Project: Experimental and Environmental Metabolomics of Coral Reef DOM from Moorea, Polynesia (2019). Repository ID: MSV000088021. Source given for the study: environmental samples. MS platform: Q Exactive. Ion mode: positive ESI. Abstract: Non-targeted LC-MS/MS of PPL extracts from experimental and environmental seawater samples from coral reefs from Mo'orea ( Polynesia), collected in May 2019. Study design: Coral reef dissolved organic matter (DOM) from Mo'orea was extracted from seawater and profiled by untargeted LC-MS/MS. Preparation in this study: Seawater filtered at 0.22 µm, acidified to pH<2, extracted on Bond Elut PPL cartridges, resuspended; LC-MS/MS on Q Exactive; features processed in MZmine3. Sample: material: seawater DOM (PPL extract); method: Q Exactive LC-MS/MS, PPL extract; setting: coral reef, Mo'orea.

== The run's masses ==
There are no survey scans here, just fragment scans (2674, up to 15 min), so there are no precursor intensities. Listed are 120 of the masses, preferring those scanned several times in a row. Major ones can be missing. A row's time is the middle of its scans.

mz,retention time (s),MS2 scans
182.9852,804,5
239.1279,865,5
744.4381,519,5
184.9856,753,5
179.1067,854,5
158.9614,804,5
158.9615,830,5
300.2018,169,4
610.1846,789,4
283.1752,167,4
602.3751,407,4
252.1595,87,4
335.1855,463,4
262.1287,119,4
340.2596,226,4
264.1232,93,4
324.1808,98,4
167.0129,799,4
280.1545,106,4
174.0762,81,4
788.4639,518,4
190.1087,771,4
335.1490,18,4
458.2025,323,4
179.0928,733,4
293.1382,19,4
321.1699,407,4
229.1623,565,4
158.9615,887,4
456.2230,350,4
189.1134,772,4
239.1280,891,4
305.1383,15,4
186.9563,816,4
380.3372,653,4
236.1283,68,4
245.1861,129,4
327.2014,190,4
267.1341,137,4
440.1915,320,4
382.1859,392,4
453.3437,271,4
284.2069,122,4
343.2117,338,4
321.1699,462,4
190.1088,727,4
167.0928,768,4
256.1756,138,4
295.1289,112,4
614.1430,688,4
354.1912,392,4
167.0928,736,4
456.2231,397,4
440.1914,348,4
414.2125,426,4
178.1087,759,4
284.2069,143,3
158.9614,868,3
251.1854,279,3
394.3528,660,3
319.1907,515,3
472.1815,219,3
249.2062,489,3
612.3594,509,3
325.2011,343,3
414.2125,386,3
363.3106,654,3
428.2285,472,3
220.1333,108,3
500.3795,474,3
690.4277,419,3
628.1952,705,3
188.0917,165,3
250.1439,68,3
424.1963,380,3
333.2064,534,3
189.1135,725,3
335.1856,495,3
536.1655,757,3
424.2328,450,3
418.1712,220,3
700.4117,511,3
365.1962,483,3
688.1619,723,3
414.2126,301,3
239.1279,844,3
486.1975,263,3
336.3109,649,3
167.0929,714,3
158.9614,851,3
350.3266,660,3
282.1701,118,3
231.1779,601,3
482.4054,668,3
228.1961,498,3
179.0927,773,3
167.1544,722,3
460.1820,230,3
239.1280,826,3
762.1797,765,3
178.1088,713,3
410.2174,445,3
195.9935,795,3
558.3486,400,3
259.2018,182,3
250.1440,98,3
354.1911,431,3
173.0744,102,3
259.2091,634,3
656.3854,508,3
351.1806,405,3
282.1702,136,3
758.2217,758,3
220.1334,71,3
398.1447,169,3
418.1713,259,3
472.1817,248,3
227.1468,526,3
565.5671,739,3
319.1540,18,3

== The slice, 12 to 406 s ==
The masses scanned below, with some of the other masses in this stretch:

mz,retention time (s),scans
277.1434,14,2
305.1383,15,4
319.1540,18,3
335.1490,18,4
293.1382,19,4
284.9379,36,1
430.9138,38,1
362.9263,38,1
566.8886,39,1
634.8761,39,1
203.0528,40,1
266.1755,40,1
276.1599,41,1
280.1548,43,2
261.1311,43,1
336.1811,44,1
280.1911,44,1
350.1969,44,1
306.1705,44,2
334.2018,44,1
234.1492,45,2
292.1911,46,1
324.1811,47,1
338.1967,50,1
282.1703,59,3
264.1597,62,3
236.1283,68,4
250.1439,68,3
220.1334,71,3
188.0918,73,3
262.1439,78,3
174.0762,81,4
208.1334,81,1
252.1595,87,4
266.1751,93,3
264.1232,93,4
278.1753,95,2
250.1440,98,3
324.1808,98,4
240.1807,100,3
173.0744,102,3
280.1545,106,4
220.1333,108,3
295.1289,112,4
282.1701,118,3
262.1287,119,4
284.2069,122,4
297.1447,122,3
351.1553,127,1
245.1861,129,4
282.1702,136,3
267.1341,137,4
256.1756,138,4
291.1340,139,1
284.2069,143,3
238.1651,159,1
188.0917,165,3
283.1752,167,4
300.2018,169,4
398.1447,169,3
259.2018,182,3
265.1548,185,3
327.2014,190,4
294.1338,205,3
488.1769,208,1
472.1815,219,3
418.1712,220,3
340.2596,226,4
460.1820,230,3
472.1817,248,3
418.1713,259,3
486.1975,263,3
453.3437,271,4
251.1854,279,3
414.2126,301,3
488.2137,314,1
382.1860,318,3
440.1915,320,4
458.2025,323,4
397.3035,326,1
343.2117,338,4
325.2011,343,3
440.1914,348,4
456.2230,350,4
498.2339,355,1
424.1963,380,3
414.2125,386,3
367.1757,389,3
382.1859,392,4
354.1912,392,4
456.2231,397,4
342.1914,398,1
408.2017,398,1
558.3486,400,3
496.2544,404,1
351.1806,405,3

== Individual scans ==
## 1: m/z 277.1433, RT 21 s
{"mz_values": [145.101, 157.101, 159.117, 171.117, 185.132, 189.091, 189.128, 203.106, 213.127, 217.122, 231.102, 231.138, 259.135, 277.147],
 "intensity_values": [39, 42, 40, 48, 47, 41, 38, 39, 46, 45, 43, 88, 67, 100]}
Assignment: Precursor loses CH2O2 to 231.138, C2H6O to 231.102, C2H4O2 to 217.122, CH2O2 + H2O to 213.127. By mass alone: 171.117 C13H15+, 159.117 C12H15+, 145.101 C11H13+.

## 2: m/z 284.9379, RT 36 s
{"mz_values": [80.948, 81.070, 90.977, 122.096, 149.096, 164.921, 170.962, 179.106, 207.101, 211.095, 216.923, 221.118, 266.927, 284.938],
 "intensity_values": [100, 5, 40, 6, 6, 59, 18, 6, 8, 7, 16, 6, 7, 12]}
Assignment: Likely inorganic or metal-containing ion. (p = 0.80)

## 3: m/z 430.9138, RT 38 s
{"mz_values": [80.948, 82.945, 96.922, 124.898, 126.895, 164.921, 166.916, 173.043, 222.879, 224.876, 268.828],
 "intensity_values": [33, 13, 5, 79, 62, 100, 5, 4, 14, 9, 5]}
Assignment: Likely salt cluster ion. (p = 0.80)

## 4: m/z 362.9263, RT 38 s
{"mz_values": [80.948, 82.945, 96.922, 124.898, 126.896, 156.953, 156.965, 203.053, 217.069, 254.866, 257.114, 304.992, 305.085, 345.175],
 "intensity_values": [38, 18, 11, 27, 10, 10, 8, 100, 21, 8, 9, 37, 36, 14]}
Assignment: Likely salt cluster ion. This scan alone may not settle the call. (p = 0.78)

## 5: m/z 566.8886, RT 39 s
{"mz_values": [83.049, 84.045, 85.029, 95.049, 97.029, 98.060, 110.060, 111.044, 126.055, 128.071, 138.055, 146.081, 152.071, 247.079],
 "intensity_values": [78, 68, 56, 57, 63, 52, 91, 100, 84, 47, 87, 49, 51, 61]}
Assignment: Likely salt cluster ion. This scan alone may not settle the call. (p = 0.76)

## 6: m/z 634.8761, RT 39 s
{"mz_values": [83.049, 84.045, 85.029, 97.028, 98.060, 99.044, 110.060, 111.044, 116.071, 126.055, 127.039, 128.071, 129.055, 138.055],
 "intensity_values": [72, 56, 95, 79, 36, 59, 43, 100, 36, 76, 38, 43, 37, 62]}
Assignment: Likely salt cluster ion. This scan alone may not settle the call. (p = 0.78)

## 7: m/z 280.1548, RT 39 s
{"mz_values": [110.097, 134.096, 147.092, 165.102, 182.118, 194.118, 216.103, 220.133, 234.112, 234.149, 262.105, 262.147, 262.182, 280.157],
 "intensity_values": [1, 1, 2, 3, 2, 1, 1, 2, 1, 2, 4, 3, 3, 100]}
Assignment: Precursor loses CH2O2 to 234.149, C2H6O to 234.112, C2H4O2 to 220.133, C6H10O4 to 134.096. By mass alone: 147.092 C9H11N2+, 134.096 C9H12N+, 110.097 C7H12N+.

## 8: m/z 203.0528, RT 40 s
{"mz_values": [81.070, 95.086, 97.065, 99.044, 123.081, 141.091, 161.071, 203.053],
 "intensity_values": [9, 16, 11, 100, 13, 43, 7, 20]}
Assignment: Best ion formula, uncertain: C6H12NaO6+. This scan alone may not settle the call. (p = 0.74)

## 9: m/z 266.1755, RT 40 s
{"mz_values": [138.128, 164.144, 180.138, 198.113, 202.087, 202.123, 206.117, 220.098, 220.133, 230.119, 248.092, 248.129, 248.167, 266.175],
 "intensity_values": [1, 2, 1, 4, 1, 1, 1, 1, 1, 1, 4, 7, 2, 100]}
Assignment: Ion formula C15H24NO3+; adduct and structure open. This scan alone may not settle the call.

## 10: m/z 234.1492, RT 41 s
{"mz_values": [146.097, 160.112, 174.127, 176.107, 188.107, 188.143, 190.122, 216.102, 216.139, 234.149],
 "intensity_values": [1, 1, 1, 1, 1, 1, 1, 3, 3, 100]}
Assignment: Fragments: 216.139 C14H18NO+, 190.122 C12H16NO+, 188.143 C13H18N+, 188.107 C12H14NO+, 176.107 C11H14NO+, 174.127 C12H16N+. Ion formula C14H20NO2+; adduct and structure open. (p = 0.93)

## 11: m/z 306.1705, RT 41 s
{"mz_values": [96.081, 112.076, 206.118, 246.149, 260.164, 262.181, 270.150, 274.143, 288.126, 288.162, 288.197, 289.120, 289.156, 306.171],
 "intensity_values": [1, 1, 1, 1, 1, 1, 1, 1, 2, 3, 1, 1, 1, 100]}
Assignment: Peaks explained: 274.143 C16H20NO3+, 262.181 C16H24NO2+, 246.149 C15H20NO2+, 96.081 C6H10N+. Ion formula C17H24NO4+; adduct and structure open. (p = 0.99)

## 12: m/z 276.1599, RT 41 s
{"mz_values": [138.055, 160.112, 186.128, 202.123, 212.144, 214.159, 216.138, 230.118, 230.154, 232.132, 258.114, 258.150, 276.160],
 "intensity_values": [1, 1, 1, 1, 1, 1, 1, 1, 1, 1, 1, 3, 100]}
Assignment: Fragment formulas: 230.118 C14H16NO2+, 216.138 C14H18NO+, 214.159 C15H20N+, 138.055 C7H8NO2+. Ion formula C16H22NO3+; adduct and structure open. (p = 1.00).
Chance of each structure for C16H21NO3 [M+H]+:
- O=C1CC2=C(CCCN3CCC4=CCC(O)CC423)CO1, p=0.11
- Annotine, CC12CC34C5CCCN3CC=CC4(O)C1CC5OC2=O, p=0.07
- Annotinine, CC1CC23C4CCCN2CC2OC2C13C1CC4OC1=O, p=0.05
- other, p=0.77

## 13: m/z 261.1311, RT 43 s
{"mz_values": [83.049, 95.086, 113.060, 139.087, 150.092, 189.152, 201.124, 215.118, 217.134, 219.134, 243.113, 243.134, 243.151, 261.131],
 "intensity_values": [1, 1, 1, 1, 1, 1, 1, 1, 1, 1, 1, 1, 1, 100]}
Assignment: Best ion formula, uncertain: C10H22NaO6+. This scan alone may not settle the call.

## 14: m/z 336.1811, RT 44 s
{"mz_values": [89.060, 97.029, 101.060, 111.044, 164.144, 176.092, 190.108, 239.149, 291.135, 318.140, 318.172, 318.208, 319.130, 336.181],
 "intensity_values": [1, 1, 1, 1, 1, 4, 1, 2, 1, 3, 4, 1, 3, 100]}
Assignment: Best ion formula, uncertain: C18H26NO5+. This scan alone may not settle the call.

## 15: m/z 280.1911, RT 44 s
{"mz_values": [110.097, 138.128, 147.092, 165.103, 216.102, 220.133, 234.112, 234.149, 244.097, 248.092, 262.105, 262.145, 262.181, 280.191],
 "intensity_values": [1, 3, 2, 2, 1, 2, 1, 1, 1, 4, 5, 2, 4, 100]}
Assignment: Best ion formula, uncertain: C16H26NO3+. This scan alone may not settle the call.

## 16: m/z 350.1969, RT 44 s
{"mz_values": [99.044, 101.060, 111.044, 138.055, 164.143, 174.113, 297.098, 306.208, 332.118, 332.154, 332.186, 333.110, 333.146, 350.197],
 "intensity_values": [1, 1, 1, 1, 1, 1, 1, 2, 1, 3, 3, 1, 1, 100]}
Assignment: Likely formula C19H27NO5 ([M+H]+, ion C19H28NO5+). This scan alone may not settle the call. (p = 0.72)

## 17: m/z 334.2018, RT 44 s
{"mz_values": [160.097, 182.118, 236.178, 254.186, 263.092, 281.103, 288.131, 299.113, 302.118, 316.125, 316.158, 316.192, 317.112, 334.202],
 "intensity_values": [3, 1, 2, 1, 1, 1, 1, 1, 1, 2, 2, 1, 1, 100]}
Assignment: Best ion formula, uncertain: C19H28NO4+. This scan alone may not settle the call.

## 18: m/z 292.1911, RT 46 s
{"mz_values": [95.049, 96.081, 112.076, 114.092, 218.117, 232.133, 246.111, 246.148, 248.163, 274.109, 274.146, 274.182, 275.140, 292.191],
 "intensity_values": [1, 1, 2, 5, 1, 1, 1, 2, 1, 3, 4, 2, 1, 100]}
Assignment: Best ion formula, uncertain: C17H26NO3+. This scan alone may not settle the call. (p = 0.78)

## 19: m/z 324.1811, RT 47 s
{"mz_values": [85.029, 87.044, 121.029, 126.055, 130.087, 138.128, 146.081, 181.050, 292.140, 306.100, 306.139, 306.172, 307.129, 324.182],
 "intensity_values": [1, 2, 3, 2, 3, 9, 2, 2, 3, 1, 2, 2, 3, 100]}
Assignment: Fragment formulas: 181.050 C9H9O4+, 138.128 C9H16N+, 130.087 C6H12NO2+, 121.029 C7H5O2+. Best ion formula, uncertain: C17H26NO5+. (p = 0.52)

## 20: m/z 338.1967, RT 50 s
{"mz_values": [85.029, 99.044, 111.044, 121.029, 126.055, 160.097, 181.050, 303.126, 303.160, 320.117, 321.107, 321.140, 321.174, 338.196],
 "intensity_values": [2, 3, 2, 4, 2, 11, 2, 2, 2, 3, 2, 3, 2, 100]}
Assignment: Best ion formula, uncertain: C18H28NO5+. (p = 0.89)

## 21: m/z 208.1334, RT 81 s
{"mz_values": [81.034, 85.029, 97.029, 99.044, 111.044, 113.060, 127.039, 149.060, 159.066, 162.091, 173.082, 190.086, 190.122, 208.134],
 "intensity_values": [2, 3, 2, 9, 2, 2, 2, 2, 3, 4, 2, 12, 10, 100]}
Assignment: Fragments: 190.122 C12H16NO+, 162.091 C10H12NO+, 149.060 C9H9O2+, 113.060 C6H9O2+, 99.044 C5H7O2+, 85.029 C4H5O2+. Ion formula C12H18NO2+; adduct and structure open. (p = 1.00)

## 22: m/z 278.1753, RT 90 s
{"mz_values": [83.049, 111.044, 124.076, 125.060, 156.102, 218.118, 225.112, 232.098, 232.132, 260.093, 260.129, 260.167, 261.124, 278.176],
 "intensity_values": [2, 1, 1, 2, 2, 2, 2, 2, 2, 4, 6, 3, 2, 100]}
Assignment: Fragments: 218.118 C13H16NO2+, 156.102 C8H14NO2+, 125.060 C7H9O2+, 124.076 C7H10NO+, 111.044 C6H7O2+, 83.049 C5H7O+. Best ion formula, uncertain: C16H24NO3+.

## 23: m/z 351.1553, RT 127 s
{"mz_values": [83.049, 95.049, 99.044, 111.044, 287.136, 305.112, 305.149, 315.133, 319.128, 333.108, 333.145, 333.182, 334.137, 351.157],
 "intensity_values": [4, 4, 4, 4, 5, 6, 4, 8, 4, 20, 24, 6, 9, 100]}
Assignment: Precursor loses H2O to 333.145, CH2O2 to 305.149. By mass alone: 111.044 C6H7O2+, 99.044 C5H7O2+, 95.049 C6H7O+, 83.049 C5H7O+.

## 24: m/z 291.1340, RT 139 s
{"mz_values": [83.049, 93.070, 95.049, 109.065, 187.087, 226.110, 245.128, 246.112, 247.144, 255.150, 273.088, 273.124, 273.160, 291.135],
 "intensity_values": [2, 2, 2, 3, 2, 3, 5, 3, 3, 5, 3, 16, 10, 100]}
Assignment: Ion formula C15H19N2O4+; adduct and structure open. This scan alone may not settle the call. (p = 0.95)

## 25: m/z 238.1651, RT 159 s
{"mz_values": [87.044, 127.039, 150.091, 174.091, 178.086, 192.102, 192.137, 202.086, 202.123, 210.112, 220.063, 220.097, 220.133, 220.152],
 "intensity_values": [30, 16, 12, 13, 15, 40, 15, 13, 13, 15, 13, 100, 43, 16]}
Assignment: No annotation.

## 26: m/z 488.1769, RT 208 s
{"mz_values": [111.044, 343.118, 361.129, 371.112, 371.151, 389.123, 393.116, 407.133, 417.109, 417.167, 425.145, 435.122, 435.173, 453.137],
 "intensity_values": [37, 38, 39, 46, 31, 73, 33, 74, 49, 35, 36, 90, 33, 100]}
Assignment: Peaks explained: 407.133 C20H23O9+, 389.123 C20H21O8+. Ion formula C21H30NO12+; adduct and structure open. (p = 0.97)

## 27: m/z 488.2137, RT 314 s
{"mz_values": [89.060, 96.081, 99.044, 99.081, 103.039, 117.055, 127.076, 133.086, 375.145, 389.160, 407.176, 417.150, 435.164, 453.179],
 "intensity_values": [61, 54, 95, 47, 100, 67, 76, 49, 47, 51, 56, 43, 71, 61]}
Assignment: Best ion formula, uncertain: C22H34NO11+. Another ion of the same compound would help confirm this. (p = 0.73)

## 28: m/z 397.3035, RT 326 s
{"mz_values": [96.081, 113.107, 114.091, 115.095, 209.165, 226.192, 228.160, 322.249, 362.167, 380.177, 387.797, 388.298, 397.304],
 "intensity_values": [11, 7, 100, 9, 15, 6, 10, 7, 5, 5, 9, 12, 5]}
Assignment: By mass alone: 114.091 C6H12NO+, 113.107 C6H13N2+, 96.081 C6H10N+.

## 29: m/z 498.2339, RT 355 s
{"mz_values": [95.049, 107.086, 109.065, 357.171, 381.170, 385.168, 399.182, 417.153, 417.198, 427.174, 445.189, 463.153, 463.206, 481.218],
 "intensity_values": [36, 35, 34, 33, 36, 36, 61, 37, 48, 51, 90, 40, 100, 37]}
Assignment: Assigned product ions: 399.182 C23H27O6+, 381.170 C23H25O5+, 357.171 C21H25O5+, 109.065 C7H9O+, 107.086 C8H11+, 95.049 C6H7O+. Ion formula C24H36NO10+; adduct and structure open. (p = 0.98)

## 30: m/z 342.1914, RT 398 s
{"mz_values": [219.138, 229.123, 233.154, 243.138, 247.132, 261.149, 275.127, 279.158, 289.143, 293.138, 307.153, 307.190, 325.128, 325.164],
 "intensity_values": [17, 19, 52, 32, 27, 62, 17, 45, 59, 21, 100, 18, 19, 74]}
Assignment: Fragment formulas: 325.164 C17H25O6+, 289.143 C17H21O4+, 261.149 C16H21O3+. Likely formula C17H24O6 ([M+NH4]+, ion C17H28NO6+). (p = 0.99)

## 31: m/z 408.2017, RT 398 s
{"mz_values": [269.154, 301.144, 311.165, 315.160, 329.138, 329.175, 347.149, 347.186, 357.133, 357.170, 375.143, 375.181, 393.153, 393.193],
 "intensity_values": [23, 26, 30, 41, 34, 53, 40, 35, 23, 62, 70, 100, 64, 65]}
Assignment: Likely metal adduct ion. (p = 0.80)

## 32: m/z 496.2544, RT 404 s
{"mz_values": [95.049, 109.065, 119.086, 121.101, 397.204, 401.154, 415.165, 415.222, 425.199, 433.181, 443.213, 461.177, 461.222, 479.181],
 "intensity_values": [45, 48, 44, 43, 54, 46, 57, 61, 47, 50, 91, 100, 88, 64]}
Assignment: Assigned ions: 119.086 C9H11+, 109.065 C7H9O+, 95.049 C6H7O+. Likely formula C25H34O9 ([M+NH4]+, ion C25H38NO9+). (p = 0.95)

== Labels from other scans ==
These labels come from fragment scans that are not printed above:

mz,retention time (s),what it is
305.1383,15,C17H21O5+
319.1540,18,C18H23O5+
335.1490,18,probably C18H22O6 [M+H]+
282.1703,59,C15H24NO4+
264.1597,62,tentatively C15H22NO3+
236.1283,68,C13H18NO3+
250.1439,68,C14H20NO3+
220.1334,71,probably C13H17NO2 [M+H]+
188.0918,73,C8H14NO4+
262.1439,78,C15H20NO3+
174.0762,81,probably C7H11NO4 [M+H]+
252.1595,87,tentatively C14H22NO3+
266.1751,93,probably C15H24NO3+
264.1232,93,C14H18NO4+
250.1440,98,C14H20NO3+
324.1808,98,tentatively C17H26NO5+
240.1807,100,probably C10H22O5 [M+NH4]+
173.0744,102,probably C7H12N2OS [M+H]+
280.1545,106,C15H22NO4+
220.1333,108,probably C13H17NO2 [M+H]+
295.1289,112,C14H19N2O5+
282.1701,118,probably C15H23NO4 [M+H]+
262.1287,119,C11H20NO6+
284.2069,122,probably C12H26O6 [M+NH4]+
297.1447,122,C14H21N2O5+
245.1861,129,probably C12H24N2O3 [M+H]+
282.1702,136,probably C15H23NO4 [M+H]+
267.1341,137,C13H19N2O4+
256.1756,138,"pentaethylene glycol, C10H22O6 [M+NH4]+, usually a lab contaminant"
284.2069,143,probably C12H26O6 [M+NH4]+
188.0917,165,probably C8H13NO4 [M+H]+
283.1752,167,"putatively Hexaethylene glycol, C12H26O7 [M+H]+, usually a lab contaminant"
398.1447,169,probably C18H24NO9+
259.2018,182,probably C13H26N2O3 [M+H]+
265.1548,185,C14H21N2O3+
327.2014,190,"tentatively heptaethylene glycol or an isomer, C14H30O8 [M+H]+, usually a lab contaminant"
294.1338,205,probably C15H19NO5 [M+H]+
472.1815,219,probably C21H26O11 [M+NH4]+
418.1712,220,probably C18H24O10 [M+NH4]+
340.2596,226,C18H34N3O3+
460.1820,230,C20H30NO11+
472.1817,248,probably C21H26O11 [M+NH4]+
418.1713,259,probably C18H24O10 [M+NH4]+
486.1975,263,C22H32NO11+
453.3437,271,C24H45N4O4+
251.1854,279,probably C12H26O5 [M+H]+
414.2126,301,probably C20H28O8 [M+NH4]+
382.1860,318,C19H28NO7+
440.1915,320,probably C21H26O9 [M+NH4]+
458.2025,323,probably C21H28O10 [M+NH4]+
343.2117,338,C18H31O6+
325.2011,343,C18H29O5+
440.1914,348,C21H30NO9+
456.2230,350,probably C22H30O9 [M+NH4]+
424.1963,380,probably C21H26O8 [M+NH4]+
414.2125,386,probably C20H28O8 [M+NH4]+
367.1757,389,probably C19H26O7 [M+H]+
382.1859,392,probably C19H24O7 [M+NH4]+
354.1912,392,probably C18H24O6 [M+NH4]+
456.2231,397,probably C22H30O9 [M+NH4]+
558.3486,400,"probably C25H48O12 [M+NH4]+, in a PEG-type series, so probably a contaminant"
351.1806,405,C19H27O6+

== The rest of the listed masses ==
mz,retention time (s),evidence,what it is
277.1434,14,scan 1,unlabelled
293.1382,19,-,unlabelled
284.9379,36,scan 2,probably an inorganic or metal-containing ion
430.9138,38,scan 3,probably a salt cluster ion
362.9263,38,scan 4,probably a salt cluster ion
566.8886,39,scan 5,probably a salt cluster ion
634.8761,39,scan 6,probably a salt cluster ion
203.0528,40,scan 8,tentatively C6H12NaO6+
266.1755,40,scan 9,probably C15H24NO3+
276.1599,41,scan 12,C16H22NO3+
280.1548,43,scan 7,unlabelled
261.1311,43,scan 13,tentatively C10H22NaO6+
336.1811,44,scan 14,tentatively C18H26NO5+
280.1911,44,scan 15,tentatively C16H26NO3+
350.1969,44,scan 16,probably C19H27NO5 [M+H]+
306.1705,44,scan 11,C17H24NO4+
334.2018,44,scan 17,tentatively C19H28NO4+
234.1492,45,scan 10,C14H20NO2+
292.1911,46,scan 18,tentatively C17H26NO3+
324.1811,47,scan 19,tentatively C17H26NO5+
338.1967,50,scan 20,tentatively C18H28NO5+
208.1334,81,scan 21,C12H18NO2+
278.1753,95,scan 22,tentatively C16H24NO3+
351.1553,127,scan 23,unlabelled
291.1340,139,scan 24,probably C15H19N2O4+
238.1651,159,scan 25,unlabelled
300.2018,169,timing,"probably [M+NH4]+ of the molecule that gives 283.1752 (putatively Hexaethylene glycol), usually a lab contaminant"
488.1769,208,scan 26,C21H30NO12+
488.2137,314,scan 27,tentatively C22H34NO11+
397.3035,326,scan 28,unlabelled
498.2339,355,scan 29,C24H36NO10+
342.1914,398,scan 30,probably C17H24O6 [M+NH4]+
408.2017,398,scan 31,probably a metal adduct ion
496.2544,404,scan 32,probably C25H34O9 [M+NH4]+

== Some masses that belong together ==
- At 167 s, 2 masses probably come from one molecule, putatively Hexaethylene glycol (C12H26O7), usually a lab contaminant: 283.1752 [M+H]+ and 300.2018 [M+NH4]+.